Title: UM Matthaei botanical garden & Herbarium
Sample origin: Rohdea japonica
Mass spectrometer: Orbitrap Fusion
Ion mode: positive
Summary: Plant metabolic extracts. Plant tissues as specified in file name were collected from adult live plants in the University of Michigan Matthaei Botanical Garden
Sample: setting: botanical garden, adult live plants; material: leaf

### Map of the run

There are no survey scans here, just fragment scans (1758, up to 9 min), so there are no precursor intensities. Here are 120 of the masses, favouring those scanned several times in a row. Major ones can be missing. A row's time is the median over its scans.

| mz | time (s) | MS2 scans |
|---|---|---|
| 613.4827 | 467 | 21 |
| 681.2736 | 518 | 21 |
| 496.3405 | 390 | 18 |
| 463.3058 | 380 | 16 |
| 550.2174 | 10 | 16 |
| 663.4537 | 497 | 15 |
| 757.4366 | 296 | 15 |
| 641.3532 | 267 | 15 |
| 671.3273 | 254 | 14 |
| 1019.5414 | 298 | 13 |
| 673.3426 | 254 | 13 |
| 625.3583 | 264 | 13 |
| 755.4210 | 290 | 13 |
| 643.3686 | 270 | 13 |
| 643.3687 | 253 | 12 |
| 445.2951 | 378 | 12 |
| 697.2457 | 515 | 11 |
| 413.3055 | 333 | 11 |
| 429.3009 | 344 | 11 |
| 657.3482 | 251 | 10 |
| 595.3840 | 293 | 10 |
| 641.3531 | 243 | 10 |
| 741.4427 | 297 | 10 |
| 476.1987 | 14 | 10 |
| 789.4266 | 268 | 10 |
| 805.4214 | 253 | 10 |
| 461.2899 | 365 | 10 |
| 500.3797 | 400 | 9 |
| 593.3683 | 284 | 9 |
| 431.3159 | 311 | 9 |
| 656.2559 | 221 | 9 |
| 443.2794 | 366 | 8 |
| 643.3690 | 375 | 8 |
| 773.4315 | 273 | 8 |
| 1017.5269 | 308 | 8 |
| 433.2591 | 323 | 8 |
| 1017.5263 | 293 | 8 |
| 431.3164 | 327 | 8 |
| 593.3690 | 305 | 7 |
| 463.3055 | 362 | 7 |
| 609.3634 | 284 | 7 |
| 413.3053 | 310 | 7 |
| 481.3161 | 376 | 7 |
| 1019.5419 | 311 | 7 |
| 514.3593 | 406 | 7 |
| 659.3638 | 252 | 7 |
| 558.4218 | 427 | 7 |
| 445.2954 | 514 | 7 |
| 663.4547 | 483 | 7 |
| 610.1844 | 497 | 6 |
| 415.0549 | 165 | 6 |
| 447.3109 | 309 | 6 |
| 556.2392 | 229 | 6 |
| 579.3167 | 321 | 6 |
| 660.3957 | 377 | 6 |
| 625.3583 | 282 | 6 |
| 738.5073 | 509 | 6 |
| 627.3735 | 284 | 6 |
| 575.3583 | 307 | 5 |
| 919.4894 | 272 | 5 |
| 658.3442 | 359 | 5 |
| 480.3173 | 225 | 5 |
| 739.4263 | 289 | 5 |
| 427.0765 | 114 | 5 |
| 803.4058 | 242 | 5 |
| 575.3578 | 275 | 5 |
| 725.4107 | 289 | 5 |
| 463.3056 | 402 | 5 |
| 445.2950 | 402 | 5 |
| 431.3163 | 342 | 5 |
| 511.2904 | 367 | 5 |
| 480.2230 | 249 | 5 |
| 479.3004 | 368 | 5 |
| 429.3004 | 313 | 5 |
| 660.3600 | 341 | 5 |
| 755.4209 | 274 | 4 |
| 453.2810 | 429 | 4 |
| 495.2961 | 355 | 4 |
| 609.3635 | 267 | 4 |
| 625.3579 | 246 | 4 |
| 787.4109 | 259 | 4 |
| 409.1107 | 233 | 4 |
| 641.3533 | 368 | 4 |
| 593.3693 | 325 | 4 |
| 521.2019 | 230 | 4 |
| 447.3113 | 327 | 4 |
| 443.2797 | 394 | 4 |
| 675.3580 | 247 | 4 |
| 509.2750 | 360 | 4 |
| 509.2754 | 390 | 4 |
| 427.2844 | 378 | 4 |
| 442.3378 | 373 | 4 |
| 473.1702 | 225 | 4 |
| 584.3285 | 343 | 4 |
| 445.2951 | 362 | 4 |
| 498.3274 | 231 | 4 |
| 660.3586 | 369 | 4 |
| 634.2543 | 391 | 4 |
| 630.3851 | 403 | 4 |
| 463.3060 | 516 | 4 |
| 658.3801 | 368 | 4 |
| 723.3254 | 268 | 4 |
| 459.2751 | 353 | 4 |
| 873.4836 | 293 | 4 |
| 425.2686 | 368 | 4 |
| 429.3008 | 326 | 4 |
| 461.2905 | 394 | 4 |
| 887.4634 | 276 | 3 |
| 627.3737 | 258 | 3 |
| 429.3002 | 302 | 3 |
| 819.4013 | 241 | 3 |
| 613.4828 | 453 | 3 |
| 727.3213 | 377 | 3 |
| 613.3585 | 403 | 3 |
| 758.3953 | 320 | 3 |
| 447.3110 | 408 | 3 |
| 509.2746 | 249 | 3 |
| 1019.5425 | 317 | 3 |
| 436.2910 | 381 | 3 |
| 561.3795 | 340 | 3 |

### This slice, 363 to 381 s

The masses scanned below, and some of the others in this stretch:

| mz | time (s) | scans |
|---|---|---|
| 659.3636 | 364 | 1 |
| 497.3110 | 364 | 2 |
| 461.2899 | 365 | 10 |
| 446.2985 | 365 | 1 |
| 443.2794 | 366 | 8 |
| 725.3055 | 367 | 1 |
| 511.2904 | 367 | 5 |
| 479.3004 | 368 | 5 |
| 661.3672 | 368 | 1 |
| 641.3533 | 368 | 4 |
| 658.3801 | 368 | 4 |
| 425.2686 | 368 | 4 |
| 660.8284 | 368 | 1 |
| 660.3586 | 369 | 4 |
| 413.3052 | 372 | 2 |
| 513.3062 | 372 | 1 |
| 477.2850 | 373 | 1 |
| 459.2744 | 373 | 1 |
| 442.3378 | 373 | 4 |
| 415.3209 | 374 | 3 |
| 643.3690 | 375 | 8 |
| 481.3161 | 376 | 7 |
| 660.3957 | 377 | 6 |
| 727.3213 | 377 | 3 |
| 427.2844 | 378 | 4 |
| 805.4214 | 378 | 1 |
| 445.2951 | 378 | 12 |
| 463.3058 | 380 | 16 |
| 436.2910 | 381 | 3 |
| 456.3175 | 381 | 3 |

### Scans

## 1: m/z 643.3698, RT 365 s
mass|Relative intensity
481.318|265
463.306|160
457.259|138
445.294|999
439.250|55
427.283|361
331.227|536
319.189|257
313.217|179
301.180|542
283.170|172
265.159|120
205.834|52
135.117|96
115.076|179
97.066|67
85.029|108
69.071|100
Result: Neutral losses: C6H10O5 to 481.318, C6H12O6 to 463.306. Assigned ions: 445.294 C27H41O5+, 301.180 C19H25O3+. C33H55O12+; most likely C33H54O12 as [M+H]+. No structure assigned. Estimated probability 0.86. Class: Steroids and steroid derivatives.

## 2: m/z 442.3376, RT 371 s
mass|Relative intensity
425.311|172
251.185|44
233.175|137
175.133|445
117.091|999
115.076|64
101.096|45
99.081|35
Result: Neutral losses: NH3 to 425.311. Assigned ions: 175.133 C9H19O3+, 117.091 C6H13O2+. [M+NH4]+ of C21H44O8, probably PPG (7), CC(O)COC(C)COC(C)COC(C)COC(C)COC(C)COC(C)CO. Estimated probability 0.76.
Chance of each structure for C21H44O8 [M+NH4]+: 76% PPG (7), CC(O)COC(C)COC(C)COC(C)COC(C)COC(C)COC(C)CO; 4% CC(O)COCC(C)OCC(C)OCC(C)OCC(C)OCC(C)OCC(C)O; 20% not listed

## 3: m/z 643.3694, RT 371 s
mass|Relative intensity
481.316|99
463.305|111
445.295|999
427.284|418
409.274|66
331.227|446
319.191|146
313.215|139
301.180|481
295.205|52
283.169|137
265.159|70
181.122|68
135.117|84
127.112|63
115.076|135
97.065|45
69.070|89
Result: Composition C33H55O12+; not identified further. Estimated probability 1.00.

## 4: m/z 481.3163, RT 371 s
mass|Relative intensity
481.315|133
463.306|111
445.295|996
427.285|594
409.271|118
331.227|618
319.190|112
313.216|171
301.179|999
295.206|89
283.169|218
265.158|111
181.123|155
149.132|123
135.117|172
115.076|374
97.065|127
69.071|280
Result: Neutral losses: H2O to 463.306, 2 H2O to 445.295, 3 H2O to 427.285. Assigned product ions: 445.295 C27H41O5+, 427.285 C27H39O4+, 331.227 C21H31O3+, 135.117 C10H15+, 115.076 C6H11O2+, 69.071 C5H9+. C27H45O7+; most likely C27H44O7 as [M+H]+. No structure assigned. Estimated probability 0.85.

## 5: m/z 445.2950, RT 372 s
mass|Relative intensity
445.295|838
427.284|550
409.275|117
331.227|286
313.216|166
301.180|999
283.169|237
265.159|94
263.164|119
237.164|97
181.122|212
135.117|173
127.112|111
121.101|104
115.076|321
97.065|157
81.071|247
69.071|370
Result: Appears at about the same time as scan 4, and the two masses fit one molecule, C27H44O7, as [M+H]+ there and [M+H-2H2O]+ here. So this ion is probably C27H41O5+.

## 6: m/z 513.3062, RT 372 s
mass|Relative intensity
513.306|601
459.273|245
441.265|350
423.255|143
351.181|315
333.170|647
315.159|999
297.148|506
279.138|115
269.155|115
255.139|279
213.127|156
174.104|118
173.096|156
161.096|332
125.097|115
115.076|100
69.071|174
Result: Peaks explained: 441.265 C27H37O5+, 161.096 C11H13O+. Ion formula probably C27H45O9+.

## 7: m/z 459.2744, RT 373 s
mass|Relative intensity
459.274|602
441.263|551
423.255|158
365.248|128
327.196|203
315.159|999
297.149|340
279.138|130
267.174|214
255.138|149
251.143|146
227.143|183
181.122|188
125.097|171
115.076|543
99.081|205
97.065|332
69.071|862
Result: Composition C27H39O6+; not identified further. Estimated probability 1.00.

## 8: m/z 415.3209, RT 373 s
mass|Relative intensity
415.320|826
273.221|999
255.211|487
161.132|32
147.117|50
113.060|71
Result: Composition C27H43O3+; not identified further. Estimated probability 1.00.

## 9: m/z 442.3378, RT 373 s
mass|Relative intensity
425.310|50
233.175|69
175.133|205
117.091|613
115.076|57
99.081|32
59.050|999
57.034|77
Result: [M+NH4]+ of C21H44O8, probably PPG (7), CC(O)COC(C)COC(C)COC(C)COC(C)COC(C)COC(C)CO. Estimated probability 0.86. Class: Organooxygen compounds.
Chance of each structure for C21H44O8 [M+NH4]+: 86% PPG (7), CC(O)COC(C)COC(C)COC(C)COC(C)COC(C)COC(C)CO; 3% CC(O)COCC(C)OCC(C)OCC(C)OCC(C)OCC(C)OCC(C)O; 11% not listed

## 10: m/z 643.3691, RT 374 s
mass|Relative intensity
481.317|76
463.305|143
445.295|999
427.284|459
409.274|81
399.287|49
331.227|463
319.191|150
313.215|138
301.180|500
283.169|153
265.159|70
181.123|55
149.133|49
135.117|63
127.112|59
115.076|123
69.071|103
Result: Neutral losses: C6H12O6 to 463.305. Assigned ions: 463.305 C27H43O6+, 445.295 C27H41O5+, 331.227 C21H31O3+, 319.191 C19H27O4+, 301.180 C19H25O3+, 283.169 C19H23O2+. C33H55O12+; most likely C33H54O12 as [M+H]+. No structure assigned. Estimated probability 0.87.

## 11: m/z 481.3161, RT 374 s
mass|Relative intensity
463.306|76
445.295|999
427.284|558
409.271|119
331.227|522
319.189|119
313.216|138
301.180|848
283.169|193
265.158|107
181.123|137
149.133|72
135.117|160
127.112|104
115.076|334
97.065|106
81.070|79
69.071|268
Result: Neutral losses: 2 H2O to 445.295, 3 H2O to 427.284. C27H45O7+; most likely C27H44O7 as [M+H]+. No structure assigned. Estimated probability 0.85.

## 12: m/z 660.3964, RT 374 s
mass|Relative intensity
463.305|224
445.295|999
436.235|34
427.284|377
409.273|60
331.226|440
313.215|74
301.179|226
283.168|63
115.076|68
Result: Comes out with scan 1, and the two masses fit one molecule, C33H54O12, as [M+H]+ there and [M+NH4]+ here. That would make the ion C33H58NO12+.

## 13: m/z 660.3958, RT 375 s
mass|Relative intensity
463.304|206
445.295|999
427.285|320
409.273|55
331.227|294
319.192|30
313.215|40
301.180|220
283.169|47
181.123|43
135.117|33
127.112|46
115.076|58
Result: Comes out with scan 1, and together they fit one molecule, C33H54O12, as [M+H]+ there and [M+NH4]+ here. The ion is then C33H58NO12+.

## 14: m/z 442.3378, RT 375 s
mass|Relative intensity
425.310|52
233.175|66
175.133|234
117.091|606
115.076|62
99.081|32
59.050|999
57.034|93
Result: Fragments: 117.091 C6H13O2+, 59.050 C3H7O+. [M+NH4]+ of C21H44O8, probably PPG (7), CC(O)COC(C)COC(C)COC(C)COC(C)COC(C)COC(C)CO. Estimated probability 0.86.
Chance of each structure for C21H44O8 [M+NH4]+: 86% PPG (7), CC(O)COC(C)COC(C)COC(C)COC(C)COC(C)COC(C)CO; 3% CC(O)COCC(C)OCC(C)OCC(C)OCC(C)OCC(C)OCC(C)O; 11% not listed

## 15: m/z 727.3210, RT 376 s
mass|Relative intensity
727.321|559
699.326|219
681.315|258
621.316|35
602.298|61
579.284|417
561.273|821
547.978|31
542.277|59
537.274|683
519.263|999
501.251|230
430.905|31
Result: Neutral losses: CO to 699.326, CH2O2 to 681.315. Tentative formulas, best first: C35H52ClN2O12+, score 0.11.

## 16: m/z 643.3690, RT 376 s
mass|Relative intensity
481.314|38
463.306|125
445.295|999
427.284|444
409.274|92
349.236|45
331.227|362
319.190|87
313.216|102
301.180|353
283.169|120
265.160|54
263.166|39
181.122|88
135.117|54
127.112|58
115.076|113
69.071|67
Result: Neutral losses: C6H12O6 to 463.306. C33H55O12+; most likely C33H54O12 as [M+H]+. No structure assigned. Estimated probability 0.87. Class: Steroids and steroid derivatives.

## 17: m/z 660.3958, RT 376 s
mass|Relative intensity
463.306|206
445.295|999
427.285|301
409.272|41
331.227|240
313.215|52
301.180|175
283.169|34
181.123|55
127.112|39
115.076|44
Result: Appears at about the same time as scan 1, and together they fit one molecule, C33H54O12, as [M+H]+ there and [M+NH4]+ here. So this ion is probably C33H58NO12+.

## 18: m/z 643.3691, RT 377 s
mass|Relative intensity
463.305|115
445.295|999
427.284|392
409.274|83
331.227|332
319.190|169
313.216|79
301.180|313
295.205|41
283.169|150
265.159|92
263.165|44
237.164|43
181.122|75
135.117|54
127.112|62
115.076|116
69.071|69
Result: Neutral losses: C6H12O6 to 463.305. Peaks explained: 445.295 C27H41O5+, 331.227 C21H31O3+, 319.190 C19H27O4+, 301.180 C19H25O3+, 283.169 C19H23O2+, 115.076 C6H11O2+. C33H55O12+; most likely C33H54O12 as [M+H]+. No structure assigned. Estimated probability 0.87.

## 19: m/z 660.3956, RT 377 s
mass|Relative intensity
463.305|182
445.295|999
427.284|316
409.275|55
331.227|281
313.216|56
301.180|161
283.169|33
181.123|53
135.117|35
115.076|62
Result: This mass peaks at the same time as that of scan 1, and the two masses fit one molecule, C33H54O12, as [M+H]+ there and [M+NH4]+ here. That would make the ion C33H58NO12+.

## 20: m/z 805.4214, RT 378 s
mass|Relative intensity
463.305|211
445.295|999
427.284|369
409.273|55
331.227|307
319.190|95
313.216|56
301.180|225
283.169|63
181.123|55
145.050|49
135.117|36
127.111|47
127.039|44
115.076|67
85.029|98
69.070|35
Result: Assigned product ions: 445.295 C27H41O5+, 427.284 C27H39O4+, 331.227 C21H31O3+, 301.180 C19H25O3+. C39H65O17+; most likely C39H64O17 as [M+H]+. No structure assigned. Estimated probability 0.87. Class: Steroids and steroid derivatives.

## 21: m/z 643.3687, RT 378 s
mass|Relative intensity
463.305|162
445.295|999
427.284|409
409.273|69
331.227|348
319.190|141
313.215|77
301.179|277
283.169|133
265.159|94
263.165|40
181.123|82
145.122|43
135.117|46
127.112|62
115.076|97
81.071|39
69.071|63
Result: Neutral losses: C6H12O6 to 463.305. C33H55O12+; most likely C33H54O12 as [M+H]+. No structure assigned. Estimated probability 0.87.

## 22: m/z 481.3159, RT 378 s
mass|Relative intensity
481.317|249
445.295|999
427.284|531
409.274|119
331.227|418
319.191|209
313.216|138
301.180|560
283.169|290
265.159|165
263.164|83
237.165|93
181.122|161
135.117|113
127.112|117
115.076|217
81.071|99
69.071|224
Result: Composition C27H45O7+; not identified further. May be an in-source fragment. Estimated probability 1.00.

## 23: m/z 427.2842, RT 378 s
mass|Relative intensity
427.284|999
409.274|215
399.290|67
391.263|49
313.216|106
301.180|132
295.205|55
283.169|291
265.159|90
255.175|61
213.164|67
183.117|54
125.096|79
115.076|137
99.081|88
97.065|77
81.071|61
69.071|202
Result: Composition C27H39O4+; not identified further. Estimated probability 0.99.

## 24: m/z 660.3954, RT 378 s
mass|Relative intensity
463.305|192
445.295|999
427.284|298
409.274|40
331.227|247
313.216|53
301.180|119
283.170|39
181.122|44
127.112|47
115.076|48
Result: This mass peaks at the same time as that of scan 1, and the two masses fit one molecule, C33H54O12, as [M+H]+ there and [M+NH4]+ here. That would make the ion C33H58NO12+.

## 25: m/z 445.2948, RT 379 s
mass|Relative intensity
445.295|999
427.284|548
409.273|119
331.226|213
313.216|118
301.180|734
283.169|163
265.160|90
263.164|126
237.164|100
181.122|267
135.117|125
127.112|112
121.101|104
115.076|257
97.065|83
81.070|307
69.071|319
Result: Elutes with scan 4, and together they fit one molecule, C27H44O7, as [M+H]+ there and [M+H-2H2O]+ here. So this ion is probably C27H41O5+.

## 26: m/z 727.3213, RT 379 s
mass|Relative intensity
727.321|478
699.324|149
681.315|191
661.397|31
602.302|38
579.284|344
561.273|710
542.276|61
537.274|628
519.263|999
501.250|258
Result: Neutral losses: CH2O2 to 681.315. Tentative formulas, best first: C39H48N2NaO10+, score 0.31; C35H52ClN2O12+, score 0.09.

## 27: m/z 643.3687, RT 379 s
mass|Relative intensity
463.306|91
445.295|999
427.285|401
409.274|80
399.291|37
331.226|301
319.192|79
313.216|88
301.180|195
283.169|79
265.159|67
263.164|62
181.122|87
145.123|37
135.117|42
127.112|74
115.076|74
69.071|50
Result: Assigned product ions: 463.306 C27H43O6+, 445.295 C27H41O5+, 331.226 C21H31O3+, 313.216 C21H29O2+, 301.180 C19H25O3+, 181.122 C11H17O2+. C33H55O12+; most likely C33H54O12 as [M+H]+. No structure assigned. Estimated probability 0.87. Class: Steroids and steroid derivatives.

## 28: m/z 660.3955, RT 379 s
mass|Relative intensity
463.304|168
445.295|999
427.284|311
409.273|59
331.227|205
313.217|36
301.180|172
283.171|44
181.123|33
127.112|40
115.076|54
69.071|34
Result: This mass peaks at the same time as that of scan 1, and together they fit one molecule, C33H54O12, as [M+H]+ there and [M+NH4]+ here. The ion is then C33H58NO12+.

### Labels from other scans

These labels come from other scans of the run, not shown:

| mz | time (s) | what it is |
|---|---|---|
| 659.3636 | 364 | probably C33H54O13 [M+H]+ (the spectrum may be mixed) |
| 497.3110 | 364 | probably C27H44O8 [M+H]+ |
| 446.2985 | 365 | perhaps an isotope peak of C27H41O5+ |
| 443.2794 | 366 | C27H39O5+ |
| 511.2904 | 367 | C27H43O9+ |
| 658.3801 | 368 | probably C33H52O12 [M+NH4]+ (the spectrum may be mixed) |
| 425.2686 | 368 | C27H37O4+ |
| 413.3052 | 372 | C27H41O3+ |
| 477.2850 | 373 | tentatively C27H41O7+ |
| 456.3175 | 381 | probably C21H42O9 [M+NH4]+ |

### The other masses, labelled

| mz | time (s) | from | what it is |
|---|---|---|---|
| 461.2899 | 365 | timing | probably [M+H-2H2O]+ of the molecule that gives 497.3110 (C27H44O8) |
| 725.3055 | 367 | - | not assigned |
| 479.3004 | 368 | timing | probably [M+H-H2O]+ of the molecule that gives 497.3110 (C27H44O8) |
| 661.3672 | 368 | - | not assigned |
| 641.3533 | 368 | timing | probably [M+H]+ of the molecule that gives 658.3801 (C33H52O12) |
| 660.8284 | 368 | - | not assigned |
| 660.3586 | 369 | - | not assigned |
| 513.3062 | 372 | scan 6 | tentatively C27H45O9+ |
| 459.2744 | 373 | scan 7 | C27H39O6+ |
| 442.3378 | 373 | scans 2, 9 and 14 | likely PPG (7), C21H44O8 [M+NH4]+, usually a lab contaminant |
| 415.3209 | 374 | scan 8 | C27H43O3+ |
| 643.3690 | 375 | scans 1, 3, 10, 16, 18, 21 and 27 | probably C33H54O12 [M+H]+ |
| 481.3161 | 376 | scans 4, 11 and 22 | probably C27H44O7 [M+H]+ |
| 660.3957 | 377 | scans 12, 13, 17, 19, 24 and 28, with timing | probably [M+NH4]+ of the molecule that gives 643.3690 (C33H54O12) |
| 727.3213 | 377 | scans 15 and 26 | not assigned |
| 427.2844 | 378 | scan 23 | C27H39O4+ |
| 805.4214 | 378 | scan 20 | probably C39H64O17 [M+H]+ |
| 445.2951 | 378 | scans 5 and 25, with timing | probably [M+H-2H2O]+ of the molecule that gives 481.3161 (C27H44O7) |
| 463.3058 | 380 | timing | probably [M+H-H2O]+ of the molecule that gives 481.3161 (C27H44O7) |
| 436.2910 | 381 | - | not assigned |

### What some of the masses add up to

- At 364 s, 3 masses probably come from one molecule, C27H44O8: 497.3110 [M+H]+, 479.3004 [M+H-H2O]+ and 461.2899 [M+H-2H2O]+.
- At 368 s, 2 masses probably come from one molecule, C33H52O12: 658.3801 [M+NH4]+ and 641.3533 [M+H]+.
- At 375 s, 2 masses probably come from one molecule, C33H54O12: 643.3690 [M+H]+ and 660.3957 [M+NH4]+.
- At 376 s, 3 masses probably come from one molecule, C27H44O7: 481.3161 [M+H]+, 463.3058 [M+H-H2O]+ and 445.2951 [M+H-2H2O]+.